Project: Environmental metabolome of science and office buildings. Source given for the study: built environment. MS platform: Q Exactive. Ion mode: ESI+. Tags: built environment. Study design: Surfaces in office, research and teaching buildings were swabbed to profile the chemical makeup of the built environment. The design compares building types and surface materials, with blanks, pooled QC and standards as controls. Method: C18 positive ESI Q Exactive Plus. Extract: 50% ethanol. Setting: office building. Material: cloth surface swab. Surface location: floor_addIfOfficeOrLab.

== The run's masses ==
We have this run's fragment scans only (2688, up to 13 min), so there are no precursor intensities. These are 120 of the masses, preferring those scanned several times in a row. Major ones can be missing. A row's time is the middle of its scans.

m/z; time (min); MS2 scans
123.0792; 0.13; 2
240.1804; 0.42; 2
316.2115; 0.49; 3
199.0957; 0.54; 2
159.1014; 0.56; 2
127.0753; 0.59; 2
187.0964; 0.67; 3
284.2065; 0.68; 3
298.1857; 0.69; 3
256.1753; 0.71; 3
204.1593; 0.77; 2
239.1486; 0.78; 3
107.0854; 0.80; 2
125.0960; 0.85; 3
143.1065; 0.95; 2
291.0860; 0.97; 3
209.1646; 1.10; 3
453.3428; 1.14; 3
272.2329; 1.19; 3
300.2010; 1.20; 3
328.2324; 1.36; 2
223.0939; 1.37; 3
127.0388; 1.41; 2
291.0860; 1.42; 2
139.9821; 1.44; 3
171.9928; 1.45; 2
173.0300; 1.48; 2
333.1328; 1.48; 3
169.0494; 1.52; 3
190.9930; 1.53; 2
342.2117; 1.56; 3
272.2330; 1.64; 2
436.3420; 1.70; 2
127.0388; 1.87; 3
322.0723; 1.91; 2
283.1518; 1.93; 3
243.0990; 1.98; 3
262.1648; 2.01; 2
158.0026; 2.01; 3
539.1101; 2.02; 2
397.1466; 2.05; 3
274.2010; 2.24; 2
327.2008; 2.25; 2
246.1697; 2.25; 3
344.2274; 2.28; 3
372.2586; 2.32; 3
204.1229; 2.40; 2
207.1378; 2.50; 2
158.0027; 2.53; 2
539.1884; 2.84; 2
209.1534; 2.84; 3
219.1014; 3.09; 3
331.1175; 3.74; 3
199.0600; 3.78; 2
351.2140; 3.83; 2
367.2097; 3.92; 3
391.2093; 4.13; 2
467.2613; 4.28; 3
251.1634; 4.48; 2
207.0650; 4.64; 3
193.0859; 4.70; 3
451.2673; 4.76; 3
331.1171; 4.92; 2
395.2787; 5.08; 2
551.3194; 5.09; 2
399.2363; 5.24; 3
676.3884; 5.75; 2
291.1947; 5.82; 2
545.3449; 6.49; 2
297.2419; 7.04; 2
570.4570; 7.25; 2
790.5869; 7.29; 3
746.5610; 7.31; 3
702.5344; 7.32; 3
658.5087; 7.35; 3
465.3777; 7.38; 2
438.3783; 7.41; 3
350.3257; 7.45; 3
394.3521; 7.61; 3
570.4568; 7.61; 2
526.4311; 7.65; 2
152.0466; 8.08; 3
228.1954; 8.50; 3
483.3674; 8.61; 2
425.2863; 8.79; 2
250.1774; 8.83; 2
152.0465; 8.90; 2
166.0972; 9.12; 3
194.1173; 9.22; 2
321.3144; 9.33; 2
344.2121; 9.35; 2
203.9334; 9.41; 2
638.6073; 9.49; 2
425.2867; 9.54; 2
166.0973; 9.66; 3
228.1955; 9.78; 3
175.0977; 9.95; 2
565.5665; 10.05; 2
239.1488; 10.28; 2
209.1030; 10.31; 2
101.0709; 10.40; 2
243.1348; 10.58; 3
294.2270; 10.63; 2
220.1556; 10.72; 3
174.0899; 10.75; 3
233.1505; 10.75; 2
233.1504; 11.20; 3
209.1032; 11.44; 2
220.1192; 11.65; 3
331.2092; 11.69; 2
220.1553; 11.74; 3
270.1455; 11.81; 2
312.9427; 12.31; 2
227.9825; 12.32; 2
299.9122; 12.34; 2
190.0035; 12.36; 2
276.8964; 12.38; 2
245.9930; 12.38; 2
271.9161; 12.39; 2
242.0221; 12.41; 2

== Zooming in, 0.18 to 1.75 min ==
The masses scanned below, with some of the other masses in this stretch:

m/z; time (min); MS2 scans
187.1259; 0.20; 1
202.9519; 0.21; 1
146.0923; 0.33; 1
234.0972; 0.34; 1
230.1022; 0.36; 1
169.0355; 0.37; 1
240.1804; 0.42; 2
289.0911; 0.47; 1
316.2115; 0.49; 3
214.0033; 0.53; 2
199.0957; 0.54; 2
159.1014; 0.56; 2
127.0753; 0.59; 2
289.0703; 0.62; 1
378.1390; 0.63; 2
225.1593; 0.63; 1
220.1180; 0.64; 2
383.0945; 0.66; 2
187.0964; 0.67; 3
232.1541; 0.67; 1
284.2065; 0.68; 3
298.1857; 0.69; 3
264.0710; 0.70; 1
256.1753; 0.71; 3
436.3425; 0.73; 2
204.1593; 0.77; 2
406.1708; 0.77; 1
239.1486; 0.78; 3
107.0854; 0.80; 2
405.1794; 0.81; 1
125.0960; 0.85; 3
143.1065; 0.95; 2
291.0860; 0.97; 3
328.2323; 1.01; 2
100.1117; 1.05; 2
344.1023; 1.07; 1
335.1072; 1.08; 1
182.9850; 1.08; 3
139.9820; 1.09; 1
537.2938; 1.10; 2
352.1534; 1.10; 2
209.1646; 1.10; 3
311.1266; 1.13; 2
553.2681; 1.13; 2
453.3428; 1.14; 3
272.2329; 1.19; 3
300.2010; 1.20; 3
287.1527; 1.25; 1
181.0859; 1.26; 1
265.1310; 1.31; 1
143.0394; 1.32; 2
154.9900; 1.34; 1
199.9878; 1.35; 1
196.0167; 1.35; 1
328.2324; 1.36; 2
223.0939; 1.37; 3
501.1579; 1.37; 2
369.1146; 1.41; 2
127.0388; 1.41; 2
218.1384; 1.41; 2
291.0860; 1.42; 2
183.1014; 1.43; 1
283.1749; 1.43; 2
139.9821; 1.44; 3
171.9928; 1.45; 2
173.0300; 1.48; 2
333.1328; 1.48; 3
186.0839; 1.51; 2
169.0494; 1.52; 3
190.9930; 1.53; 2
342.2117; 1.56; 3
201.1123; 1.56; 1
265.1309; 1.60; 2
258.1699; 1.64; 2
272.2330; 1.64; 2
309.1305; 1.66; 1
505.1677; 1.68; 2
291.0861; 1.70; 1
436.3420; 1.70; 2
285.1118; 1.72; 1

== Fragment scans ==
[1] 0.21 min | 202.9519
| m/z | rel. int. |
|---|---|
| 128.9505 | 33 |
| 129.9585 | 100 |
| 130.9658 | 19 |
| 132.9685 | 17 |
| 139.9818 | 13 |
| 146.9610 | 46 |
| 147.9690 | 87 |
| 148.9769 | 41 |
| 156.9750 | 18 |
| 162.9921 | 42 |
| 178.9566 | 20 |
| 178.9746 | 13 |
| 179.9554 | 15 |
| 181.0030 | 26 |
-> Likely inorganic or metal-containing ion.

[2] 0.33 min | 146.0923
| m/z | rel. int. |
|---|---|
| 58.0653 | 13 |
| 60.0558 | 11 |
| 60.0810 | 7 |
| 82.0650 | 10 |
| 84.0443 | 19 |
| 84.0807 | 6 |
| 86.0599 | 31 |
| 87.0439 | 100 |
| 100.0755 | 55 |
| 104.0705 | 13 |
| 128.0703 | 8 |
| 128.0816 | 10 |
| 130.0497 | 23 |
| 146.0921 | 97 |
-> C5H12N3O2+; most likely C5H11N3O2 as [M+H]+. No structure assigned.
Peak assignments: m/z 146.0921 C5H12N3O2+ precursor | m/z 128.0816 C5H10N3O+ loss of H2O | m/z 104.0705 C4H10NO2+ loss of CH2N2 | m/z 87.0439 C4H7O2+ loss of CH5N3 | m/z 86.0599 C4H8NO+ loss of CH4N2O | m/z 84.0443 C4H6NO+ loss of CH6N2O | m/z 60.0810 C3H10N+ loss of C2H2N2O2 | m/z 58.0653 C3H8N+ loss of C2H4N2O2
Possible structures for C5H11N3O2 [M+H]+ (probability): 0.28 4-guanidinobutanoic acid, NC(N)=NCCCC(=O)O | 0.10 4-(hydrazinylmethylideneamino)butanoic acid, NN=CNCCCC(=O)O | 0.62 not listed

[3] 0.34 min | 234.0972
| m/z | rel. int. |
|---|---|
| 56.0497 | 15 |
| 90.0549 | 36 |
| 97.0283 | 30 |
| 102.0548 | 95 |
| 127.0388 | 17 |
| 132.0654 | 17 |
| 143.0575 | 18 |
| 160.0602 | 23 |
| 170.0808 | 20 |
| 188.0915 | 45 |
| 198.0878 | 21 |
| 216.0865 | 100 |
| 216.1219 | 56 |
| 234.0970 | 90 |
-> Composition C9H16NO6+; not identified further.
Peak assignments: m/z 234.0970 C9H16NO6+ precursor | m/z 216.0865 C9H14NO5+ loss of H2O | m/z 188.0915 C8H14NO4+ loss of CH2O2 | m/z 170.0808 C8H12NO3+ loss of CH2O2 + H2O | m/z 160.0602 C6H10NO4+ loss of C3H6O2 | m/z 132.0654 C5H10NO3+ | m/z 127.0388 C6H7O3+ | m/z 102.0548 C4H8NO2+ | m/z 97.0283 C5H5O2+ | m/z 90.0549 C3H8NO2+ | m/z 56.0497 C3H6N+

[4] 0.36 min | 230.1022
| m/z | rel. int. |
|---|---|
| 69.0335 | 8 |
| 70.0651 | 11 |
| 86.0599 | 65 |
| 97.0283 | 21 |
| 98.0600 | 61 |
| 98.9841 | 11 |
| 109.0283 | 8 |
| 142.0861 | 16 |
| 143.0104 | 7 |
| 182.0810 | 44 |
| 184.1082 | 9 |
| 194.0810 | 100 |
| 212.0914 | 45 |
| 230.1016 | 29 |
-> Composition C10H16NO5+; not identified further.
Peak assignments: m/z 230.1016 C10H16NO5+ precursor | m/z 212.0914 C10H14NO4+ loss of H2O | m/z 194.0810 C10H12NO3+ loss of 2 H2O | m/z 182.0810 C9H12NO3+ loss of CH4O2 | m/z 142.0861 C7H12NO2+ loss of C3H4O3 | m/z 109.0283 C6H5O2+ | m/z 98.0600 C5H8NO+ | m/z 97.0283 C5H5O2+ | m/z 86.0599 C4H8NO+ | m/z 70.0651 C4H8N+ | m/z 69.0335 C4H5O+
Possible structures for C10H17NO6 [M+H-H2O]+ (probability): 0.21 1-[(2,3,4,5-tetrahydroxyoxan-2-yl)methyl]pyrrolidin-2-one, O=C1CCCN1CC1(O)OCC(O)C(O)C1O | 0.08 O=C1CCCN1CC1(O)OC(CO)C(O)C1O (in silico) | 0.71 not listed

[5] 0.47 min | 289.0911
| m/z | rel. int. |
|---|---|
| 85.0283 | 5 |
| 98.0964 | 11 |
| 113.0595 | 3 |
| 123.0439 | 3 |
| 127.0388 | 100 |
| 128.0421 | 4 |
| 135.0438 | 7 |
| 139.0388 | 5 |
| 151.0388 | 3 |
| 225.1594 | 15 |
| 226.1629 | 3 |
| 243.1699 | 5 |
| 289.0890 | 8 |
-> Composition C12H17O8+; not identified further. Likely class: Organooxygen compounds.
Peak assignments: m/z 289.0890 C12H17O8+ precursor | m/z 139.0388 C7H7O3+ | m/z 135.0438 C8H7O2+ | m/z 127.0388 C6H7O3+ | m/z 85.0283 C4H5O2+

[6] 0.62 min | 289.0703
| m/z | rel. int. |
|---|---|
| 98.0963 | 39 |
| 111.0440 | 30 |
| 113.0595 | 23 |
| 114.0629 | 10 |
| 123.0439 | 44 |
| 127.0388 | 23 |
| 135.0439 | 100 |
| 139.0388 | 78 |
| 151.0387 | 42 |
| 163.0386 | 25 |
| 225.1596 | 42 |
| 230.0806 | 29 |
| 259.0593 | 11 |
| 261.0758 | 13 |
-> C15H13O6+; most likely C15H12O6 as [M+H]+. No structure assigned.
Peak assignments: m/z 261.0758 C14H13O5+ loss of CO | m/z 259.0593 C14H11O5+ loss of CH2O | m/z 163.0386 C9H7O3+ | m/z 151.0387 C8H7O3+ | m/z 139.0388 C7H7O3+ | m/z 135.0439 C8H7O2+ | m/z 127.0388 C6H7O3+ | m/z 123.0439 C7H7O2+ | m/z 111.0440 C6H7O2+
Possible structures for C15H12O6 [M+H]+ (probability): 0.07 2-(2,6-dihydroxyphenyl)-5,7-dihydroxy-4H-chromen-3-one, O=C1Cc2c(O)cc(O)cc2OC1c1c(O)cccc1O | 0.06 Oc1ccc2c(c1)OC1c3c(O)cc(O)cc3OC2C1O | 0.04 O=C1C=CC(C2Oc3cc(O)cc(O)c3CC2O)=CC1=O | 0.83 not listed

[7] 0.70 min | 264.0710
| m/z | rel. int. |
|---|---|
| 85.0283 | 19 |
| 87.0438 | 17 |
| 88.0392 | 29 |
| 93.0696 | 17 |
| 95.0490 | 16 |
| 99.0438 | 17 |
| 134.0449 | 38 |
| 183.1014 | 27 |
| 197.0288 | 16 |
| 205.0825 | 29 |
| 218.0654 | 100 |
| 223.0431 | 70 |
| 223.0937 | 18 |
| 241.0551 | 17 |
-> Composition C9H14NO8+; not identified further. Likely class: Carboxylic acids and derivatives.
Peak assignments: m/z 218.0654 C8H12NO6+ loss of CH2O2 | m/z 197.0288 C5H9O8+ loss of C4H5N | m/z 134.0449 C4H8NO4+ | m/z 99.0438 C5H7O2+ | m/z 95.0490 C6H7O+ | m/z 93.0696 C7H9+ | m/z 88.0392 C3H6NO2+ | m/z 87.0438 C4H7O2+ | m/z 85.0283 C4H5O2+

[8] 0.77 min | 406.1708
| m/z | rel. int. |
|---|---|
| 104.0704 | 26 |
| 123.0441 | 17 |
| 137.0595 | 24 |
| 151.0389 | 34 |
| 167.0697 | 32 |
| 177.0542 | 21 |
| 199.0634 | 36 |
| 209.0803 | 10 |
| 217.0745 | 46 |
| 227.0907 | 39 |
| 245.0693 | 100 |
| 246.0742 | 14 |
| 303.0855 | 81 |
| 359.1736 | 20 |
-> Fragments with one fitting formula: 137.0595 C8H9O2+, 123.0441 C7H7O2+, 104.0704 C4H10NO2+. No confident formula. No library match.

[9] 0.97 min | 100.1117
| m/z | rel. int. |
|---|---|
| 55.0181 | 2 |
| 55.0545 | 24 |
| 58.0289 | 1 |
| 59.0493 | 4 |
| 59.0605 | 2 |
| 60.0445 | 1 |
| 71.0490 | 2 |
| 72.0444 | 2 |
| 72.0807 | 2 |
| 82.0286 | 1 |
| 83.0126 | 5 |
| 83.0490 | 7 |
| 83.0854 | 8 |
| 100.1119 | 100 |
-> Composition C6H14N+; not identified further.
Peak assignments: m/z 100.1119 C6H14N+ precursor | m/z 83.0854 C6H11+ loss of NH3 | m/z 72.0807 C4H10N+ loss of C2H4 | m/z 55.0545 C4H7+ loss of C2H7N

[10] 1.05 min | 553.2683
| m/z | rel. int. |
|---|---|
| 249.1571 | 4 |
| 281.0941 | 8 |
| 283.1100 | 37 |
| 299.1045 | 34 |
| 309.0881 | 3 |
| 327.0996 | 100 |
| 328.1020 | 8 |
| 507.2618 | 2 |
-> Candidate ion formulas, none certain: C26H41N4O7S+ 0.13. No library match.

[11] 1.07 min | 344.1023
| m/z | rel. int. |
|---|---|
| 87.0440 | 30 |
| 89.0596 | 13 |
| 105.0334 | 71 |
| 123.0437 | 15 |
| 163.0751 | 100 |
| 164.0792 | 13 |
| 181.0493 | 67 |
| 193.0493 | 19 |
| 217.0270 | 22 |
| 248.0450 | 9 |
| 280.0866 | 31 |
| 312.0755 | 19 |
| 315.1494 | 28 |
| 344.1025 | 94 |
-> Precursor loses CH4O to 312.0755, CH2O2 + H2O to 280.0866. Fragments with one fitting formula: 123.0437 C7H7O2+, 89.0596 C4H9O2+, 87.0440 C4H7O2+. No confident formula. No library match.

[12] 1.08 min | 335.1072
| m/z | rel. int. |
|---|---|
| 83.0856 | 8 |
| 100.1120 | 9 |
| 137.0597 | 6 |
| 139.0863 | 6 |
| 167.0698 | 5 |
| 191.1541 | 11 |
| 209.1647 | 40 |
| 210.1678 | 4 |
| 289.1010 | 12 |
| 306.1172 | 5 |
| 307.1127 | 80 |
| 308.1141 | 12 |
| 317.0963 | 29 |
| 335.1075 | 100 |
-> Precursor loses H2O to 317.0963, CO to 307.1127, CH2O2 to 289.1010. Fragments with one fitting formula: 139.0863 C7H11N2O+, 137.0597 C8H9O2+, 100.1120 C6H14N+, 83.0856 C6H11+. No confident formula. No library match.

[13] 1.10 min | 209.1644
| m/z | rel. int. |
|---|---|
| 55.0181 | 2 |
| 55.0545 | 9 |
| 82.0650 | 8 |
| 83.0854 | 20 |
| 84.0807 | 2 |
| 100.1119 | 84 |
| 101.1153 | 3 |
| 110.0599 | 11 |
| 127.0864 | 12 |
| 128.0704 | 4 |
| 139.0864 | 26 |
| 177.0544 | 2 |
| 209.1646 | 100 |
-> Composition C12H21N2O+; not identified further.
Peak assignments: m/z 209.1646 C12H21N2O+ precursor | m/z 139.0864 C7H11N2O+ loss of C5H10 | m/z 127.0864 C6H11N2O+ loss of C6H10 | m/z 110.0599 C6H8NO+ loss of C6H13N | m/z 100.1119 C6H14N+ | m/z 83.0854 C6H11+ | m/z 82.0650 C5H8N+ | m/z 55.0545 C4H7+

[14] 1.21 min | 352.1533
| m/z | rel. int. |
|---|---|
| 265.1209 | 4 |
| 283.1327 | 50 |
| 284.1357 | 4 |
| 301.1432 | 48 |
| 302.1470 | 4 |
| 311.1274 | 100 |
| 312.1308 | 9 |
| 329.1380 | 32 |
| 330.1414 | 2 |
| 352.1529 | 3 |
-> Candidate ion formulas, none certain: C13H26N3O6S+ 0.60; C21H22NO4+ 0.23. The first would be C13H25N3O6S as [M+H]+. If C13H26N3O6S+: peaks explained: 311.1274 C11H23N2O6S+, 283.1327 C10H23N2O5S+, 265.1209 C10H21N2O4S+. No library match.

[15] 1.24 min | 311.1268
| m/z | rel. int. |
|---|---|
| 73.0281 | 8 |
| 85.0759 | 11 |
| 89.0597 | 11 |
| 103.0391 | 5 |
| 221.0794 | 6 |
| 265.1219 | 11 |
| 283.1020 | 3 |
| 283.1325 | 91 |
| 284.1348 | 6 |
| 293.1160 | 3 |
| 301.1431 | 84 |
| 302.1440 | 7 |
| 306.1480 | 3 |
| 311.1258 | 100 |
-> Tentative composition C19H19O4+. May be an in-source fragment.
Peak assignments: m/z 311.1258 C19H19O4+ precursor | m/z 283.1325 C18H19O3+ loss of CO | m/z 265.1219 C18H17O2+ loss of CH2O2 | m/z 103.0391 C4H7O3+ | m/z 73.0281 C3H5O2+

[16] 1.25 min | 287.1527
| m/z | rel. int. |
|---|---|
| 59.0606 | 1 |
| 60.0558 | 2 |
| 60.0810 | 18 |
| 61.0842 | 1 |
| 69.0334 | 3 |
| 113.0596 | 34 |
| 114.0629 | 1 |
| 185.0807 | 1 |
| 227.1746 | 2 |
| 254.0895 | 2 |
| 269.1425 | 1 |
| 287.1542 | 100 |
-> Fragments with one fitting formula: 113.0596 C6H9O2+, 69.0334 C4H5O+, 60.0810 C3H10N+. No confident formula. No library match.

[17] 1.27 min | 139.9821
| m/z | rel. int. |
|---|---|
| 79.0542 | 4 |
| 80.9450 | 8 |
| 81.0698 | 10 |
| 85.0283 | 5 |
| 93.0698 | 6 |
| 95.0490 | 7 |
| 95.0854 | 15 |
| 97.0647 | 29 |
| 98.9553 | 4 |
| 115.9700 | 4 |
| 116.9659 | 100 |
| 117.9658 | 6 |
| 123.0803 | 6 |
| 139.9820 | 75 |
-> No confident formula. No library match.

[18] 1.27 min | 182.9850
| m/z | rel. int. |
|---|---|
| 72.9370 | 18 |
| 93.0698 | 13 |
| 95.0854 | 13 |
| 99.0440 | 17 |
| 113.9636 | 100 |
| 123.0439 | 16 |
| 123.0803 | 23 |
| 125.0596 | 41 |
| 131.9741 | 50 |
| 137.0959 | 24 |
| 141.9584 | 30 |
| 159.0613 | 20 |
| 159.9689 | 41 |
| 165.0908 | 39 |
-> Reads as iron adduct ion (FeC5H7N2O2+).

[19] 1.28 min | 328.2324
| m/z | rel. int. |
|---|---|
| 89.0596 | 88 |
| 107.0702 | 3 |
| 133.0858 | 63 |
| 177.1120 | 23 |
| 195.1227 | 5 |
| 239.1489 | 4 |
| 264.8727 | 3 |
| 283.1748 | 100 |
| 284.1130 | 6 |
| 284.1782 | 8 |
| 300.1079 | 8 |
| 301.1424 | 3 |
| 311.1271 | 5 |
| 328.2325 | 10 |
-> [M+NH4]+ of C14H30O7; best candidate, uncertain: CCOCCOCCOCCOCCOCCOCCO. Likely class: Organooxygen compounds.
Peak assignments: m/z 328.2325 C14H34NO7+ precursor | m/z 283.1748 C12H27O7+ loss of C2H7N | m/z 239.1489 C10H23O6+ loss of C4H11NO | m/z 195.1227 C8H19O5+ | m/z 177.1120 C8H17O4+ | m/z 133.0858 C6H13O3+ | m/z 89.0596 C4H9O2+
Possible structures for C14H30O7 [M+NH4]+ (probability): 0.62 CCOCCOCCOCCOCCOCCOCCO | 0.38 not listed

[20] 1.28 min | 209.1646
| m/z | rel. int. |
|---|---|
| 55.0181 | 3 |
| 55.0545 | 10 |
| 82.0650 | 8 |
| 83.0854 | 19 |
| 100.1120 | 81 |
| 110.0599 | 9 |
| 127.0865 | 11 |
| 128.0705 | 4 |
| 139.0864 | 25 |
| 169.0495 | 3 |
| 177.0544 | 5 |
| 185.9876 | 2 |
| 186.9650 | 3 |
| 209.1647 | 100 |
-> Tentative composition C12H21N2O+.
Peak assignments: m/z 209.1647 C12H21N2O+ precursor | m/z 139.0864 C7H11N2O+ loss of C5H10 | m/z 127.0865 C6H11N2O+ loss of C6H10 | m/z 110.0599 C6H8NO+ loss of C6H13N | m/z 100.1120 C6H14N+ | m/z 83.0854 C6H11+ | m/z 82.0650 C5H8N+ | m/z 55.0545 C4H7+

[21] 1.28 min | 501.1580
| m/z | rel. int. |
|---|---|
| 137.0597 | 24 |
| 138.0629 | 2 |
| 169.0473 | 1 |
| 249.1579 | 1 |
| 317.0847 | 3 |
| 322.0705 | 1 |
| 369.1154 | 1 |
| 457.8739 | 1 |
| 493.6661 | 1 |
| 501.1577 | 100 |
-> [M+Na]+ of C20H30O13; a weak lead is Kelampayoside A, COc1cc(OC2OC(COC3OCC(O)(CO)C3O)C(O)C(O)C2O)cc(OC)c1OC or something close to it.
Peak assignments: m/z 501.1577 C20H30NaO13+ precursor | m/z 369.1154 C15H22NaO9+ | m/z 317.0847 C11H18NaO9+ | m/z 137.0597 C8H9O2+
Possible structures for C20H30O13 [M+Na]+ (probability): 0.10 Kelampayoside A, COc1cc(OC2OC(COC3OCC(O)(CO)C3O)C(O)C(O)C2O)cc(OC)c1OC | 0.05 COc1cc(OC2OC(COC3OCC(O)C(O)C3O)C(O)C(O)C2O)cc(OC)c1OC | 0.85 not listed

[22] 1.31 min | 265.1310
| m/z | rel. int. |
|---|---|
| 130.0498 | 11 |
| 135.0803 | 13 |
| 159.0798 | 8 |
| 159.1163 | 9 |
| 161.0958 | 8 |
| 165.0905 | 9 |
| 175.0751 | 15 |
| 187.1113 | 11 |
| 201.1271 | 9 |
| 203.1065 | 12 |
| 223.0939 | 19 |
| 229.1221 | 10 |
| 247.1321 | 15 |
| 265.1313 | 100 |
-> Tentative composition C12H22KN2O2+. This ion alone may not settle the call.
Peak assignments: m/z 265.1313 C12H22KN2O2+ precursor | m/z 165.0905 C10H13O2+ | m/z 161.0958 C11H13O+ | m/z 159.1163 C12H15+ | m/z 135.0803 C9H11O+

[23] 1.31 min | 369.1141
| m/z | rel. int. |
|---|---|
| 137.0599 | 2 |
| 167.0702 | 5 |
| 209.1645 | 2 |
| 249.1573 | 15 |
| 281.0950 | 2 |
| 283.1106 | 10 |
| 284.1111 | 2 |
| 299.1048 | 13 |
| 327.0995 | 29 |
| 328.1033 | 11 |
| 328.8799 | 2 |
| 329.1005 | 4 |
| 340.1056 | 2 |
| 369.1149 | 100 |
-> Tentative composition C15H22NaO9+. A better scan would help confirm this.

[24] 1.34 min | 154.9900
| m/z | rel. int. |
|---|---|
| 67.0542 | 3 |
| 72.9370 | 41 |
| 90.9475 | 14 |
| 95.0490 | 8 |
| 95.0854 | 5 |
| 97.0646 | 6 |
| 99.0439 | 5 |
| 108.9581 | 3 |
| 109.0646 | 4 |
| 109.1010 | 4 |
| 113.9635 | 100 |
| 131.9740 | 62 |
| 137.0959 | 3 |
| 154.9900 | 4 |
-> Likely inorganic or metal-containing ion.

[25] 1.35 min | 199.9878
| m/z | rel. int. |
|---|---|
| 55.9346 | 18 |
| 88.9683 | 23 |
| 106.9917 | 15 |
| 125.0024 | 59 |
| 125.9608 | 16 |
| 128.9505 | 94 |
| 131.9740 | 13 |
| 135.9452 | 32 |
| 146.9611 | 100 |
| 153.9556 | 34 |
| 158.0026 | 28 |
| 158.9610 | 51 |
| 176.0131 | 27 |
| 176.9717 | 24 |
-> Reads as iron adduct ion (FeC5H8N2O3+).

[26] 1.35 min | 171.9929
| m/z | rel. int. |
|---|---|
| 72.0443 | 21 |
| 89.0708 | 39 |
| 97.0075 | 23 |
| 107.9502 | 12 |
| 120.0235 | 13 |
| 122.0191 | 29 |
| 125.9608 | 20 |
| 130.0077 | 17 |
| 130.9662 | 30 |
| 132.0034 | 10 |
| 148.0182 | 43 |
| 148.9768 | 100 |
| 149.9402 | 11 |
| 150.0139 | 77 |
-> Reads as iron adduct ion (FeC4H8N2O2+). A better scan would help confirm this.

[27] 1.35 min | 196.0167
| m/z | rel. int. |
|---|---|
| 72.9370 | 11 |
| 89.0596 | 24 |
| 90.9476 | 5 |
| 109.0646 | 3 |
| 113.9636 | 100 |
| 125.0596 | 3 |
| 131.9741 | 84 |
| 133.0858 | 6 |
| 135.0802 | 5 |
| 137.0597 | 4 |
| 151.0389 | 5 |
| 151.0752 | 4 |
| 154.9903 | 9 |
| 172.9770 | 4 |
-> Reads as iron adduct ion (FeC6H10N3O+).

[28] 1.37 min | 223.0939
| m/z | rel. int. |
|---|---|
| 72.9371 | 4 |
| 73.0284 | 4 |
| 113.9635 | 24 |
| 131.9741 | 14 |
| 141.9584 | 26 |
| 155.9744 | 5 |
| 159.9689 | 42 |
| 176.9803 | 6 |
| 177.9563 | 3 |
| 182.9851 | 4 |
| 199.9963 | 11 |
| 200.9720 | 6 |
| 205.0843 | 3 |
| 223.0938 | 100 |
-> Tentative composition C10H16NaO4+. This ion alone may not settle the call. Much of the strong signal is not assigned to this ion.

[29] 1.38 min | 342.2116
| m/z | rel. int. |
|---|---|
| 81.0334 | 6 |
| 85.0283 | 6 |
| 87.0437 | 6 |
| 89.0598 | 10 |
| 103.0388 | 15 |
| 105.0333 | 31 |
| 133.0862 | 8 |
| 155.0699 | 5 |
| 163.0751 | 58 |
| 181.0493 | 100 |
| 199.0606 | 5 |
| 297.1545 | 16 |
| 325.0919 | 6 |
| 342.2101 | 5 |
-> C14H32NO8+; most likely C14H28O8 as [M+NH4]+. No structure assigned. A better scan would help confirm this.
Peak assignments: m/z 342.2101 C14H32NO8+ precursor | m/z 297.1545 C12H25O8+ loss of C2H7N | m/z 181.0493 C9H9O4+ | m/z 163.0751 C10H11O2+ | m/z 155.0699 C8H11O3+ | m/z 133.0862 C6H13O3+ | m/z 105.0333 C7H5O+ | m/z 103.0388 C4H7O3+ | m/z 89.0598 C4H9O2+ | m/z 87.0437 C4H7O2+ | m/z 85.0283 C4H5O2+ | m/z 81.0334 C5H5O+

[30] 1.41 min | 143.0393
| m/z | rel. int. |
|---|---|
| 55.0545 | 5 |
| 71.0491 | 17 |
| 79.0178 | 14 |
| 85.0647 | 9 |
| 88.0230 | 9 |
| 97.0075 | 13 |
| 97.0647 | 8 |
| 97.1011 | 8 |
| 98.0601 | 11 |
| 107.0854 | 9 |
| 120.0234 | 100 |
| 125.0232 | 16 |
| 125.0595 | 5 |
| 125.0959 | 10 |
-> Fragments with one fitting formula: 98.0601 C5H8NO+, 97.0647 C6H9O+, 71.0491 C4H7O+. No confident formula. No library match.

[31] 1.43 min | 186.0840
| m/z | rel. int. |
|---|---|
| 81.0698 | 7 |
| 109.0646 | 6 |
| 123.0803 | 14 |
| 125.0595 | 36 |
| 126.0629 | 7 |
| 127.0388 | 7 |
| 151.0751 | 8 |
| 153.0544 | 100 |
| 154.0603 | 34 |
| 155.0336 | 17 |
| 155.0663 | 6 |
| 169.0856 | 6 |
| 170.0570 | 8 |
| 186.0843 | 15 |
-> [M+H]+ of C9H12O4; probably 3,4,5-Trimethoxyphenol, COc1cc(O)cc(OC)c1OC or a near isomer. Likely class: Phenols. The selected precursor is its M+1 isotope peak.

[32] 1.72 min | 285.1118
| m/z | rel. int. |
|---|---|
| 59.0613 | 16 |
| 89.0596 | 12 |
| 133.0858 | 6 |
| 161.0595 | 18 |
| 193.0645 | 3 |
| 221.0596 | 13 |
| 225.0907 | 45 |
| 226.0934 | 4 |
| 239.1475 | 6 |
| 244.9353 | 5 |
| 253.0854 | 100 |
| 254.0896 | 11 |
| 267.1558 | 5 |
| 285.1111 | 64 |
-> Composition C17H17O4+; not identified further.
Peak assignments: m/z 285.1111 C17H17O4+ precursor | m/z 253.0854 C16H13O3+ loss of CH4O | m/z 225.0907 C15H13O2+ loss of C2H4O2 | m/z 221.0596 C15H9O2+ | m/z 161.0595 C10H9O2+

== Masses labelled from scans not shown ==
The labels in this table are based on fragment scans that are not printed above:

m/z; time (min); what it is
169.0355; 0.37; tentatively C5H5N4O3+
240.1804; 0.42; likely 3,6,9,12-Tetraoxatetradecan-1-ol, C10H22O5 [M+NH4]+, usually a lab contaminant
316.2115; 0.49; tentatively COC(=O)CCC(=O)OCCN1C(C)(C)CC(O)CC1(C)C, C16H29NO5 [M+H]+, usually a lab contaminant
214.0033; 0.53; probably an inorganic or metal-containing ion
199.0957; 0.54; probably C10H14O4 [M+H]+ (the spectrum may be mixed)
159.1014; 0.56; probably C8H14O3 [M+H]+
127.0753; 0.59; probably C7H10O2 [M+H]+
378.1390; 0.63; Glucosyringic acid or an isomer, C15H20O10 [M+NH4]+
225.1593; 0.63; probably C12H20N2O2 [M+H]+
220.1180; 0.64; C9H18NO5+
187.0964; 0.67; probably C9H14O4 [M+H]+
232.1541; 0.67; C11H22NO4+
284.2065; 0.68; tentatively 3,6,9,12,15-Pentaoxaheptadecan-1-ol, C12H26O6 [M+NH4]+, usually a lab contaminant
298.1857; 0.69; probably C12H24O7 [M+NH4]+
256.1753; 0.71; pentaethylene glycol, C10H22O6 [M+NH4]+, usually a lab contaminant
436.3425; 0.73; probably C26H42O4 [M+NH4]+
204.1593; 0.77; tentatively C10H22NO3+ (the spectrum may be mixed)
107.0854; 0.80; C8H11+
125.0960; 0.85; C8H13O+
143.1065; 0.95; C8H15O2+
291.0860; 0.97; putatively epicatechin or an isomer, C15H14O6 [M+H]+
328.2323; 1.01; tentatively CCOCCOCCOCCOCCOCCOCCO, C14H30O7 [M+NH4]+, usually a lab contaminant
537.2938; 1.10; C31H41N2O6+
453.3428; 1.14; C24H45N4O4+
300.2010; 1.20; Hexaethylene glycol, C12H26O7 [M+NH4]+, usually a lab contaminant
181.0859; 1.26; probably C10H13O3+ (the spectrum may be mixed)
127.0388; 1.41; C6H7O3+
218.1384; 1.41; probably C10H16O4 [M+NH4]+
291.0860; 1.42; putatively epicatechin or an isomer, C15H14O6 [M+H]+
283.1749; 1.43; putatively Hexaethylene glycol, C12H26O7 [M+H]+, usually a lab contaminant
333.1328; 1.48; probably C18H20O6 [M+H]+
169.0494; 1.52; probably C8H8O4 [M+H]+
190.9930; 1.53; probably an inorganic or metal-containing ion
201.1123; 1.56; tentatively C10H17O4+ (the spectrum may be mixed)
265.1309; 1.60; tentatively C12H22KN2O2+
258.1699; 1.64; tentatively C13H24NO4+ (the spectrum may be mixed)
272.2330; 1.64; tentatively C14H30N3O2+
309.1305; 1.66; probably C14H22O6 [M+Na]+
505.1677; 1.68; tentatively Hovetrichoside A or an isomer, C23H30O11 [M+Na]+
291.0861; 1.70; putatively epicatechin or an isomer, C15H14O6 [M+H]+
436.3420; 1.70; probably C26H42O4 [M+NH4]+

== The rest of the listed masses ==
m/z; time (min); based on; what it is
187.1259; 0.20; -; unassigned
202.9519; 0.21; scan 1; probably an inorganic or metal-containing ion
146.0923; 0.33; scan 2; probably C5H11N3O2 [M+H]+
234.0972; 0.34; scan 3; C9H16NO6+
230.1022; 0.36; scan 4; C10H16NO5+
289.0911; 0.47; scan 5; C12H17O8+
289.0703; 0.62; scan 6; probably C15H12O6 [M+H]+
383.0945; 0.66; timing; probably [M+Na]+ of the molecule that gives 378.1390 (Glucosyringic acid or an isomer)
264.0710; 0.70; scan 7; C9H14NO8+
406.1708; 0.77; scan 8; unassigned
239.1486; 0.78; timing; probably [M+H]+ of the molecule that gives 256.1753 (pentaethylene glycol), usually a lab contaminant
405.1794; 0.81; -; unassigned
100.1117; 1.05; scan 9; C6H14N+
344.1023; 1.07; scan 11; unassigned
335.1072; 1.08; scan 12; unassigned
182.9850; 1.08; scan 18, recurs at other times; probably an iron adduct ion (perhaps background, or a peak's tail)
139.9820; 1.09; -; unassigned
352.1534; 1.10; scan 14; unassigned
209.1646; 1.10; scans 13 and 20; C12H21N2O+
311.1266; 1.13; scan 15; tentatively C19H19O4+
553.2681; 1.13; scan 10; unassigned
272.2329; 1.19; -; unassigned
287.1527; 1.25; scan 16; unassigned
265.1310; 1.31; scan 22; tentatively C12H22KN2O2+
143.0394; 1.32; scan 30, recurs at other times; unassigned (perhaps background, or a peak's tail)
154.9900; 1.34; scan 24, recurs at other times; probably an inorganic or metal-containing ion (perhaps background, or a peak's tail)
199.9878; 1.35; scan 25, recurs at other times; probably an iron adduct ion (perhaps background, or a peak's tail)
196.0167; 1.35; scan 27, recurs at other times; probably an iron adduct ion (perhaps background, or a peak's tail)
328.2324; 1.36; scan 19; tentatively CCOCCOCCOCCOCCOCCOCCO, C14H30O7 [M+NH4]+, usually a lab contaminant
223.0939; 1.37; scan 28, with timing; probably [M+Na]+ of the molecule that gives 218.1384 (C10H16O4)
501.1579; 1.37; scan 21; tentatively Kelampayoside A or an isomer, C20H30O13 [M+Na]+
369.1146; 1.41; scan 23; tentatively C15H22NaO9+
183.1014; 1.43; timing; probably [M+H-H2O]+ of the molecule that gives 218.1384 (C10H16O4)
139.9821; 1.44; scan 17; unassigned
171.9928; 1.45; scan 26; probably an iron adduct ion
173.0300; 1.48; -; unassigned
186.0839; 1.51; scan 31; perhaps an isotope peak of C9H13O4+
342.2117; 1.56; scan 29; probably C14H28O8 [M+NH4]+
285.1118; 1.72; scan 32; C17H17O4+

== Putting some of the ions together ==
- At 0.63 min, 2 masses probably come from one molecule, Glucosyringic acid or an isomer (C15H20O10): 378.1390 [M+NH4]+ and 383.0945 [M+Na]+.
- At 0.71 min, 2 masses probably come from one molecule, pentaethylene glycol (C10H22O6), usually a lab contaminant: 256.1753 [M+NH4]+ and 239.1486 [M+H]+.
- At 1.41 min, 3 masses probably come from one molecule, C10H16O4: 218.1384 [M+NH4]+, 223.0939 [M+Na]+ and 183.1014 [M+H-H2O]+.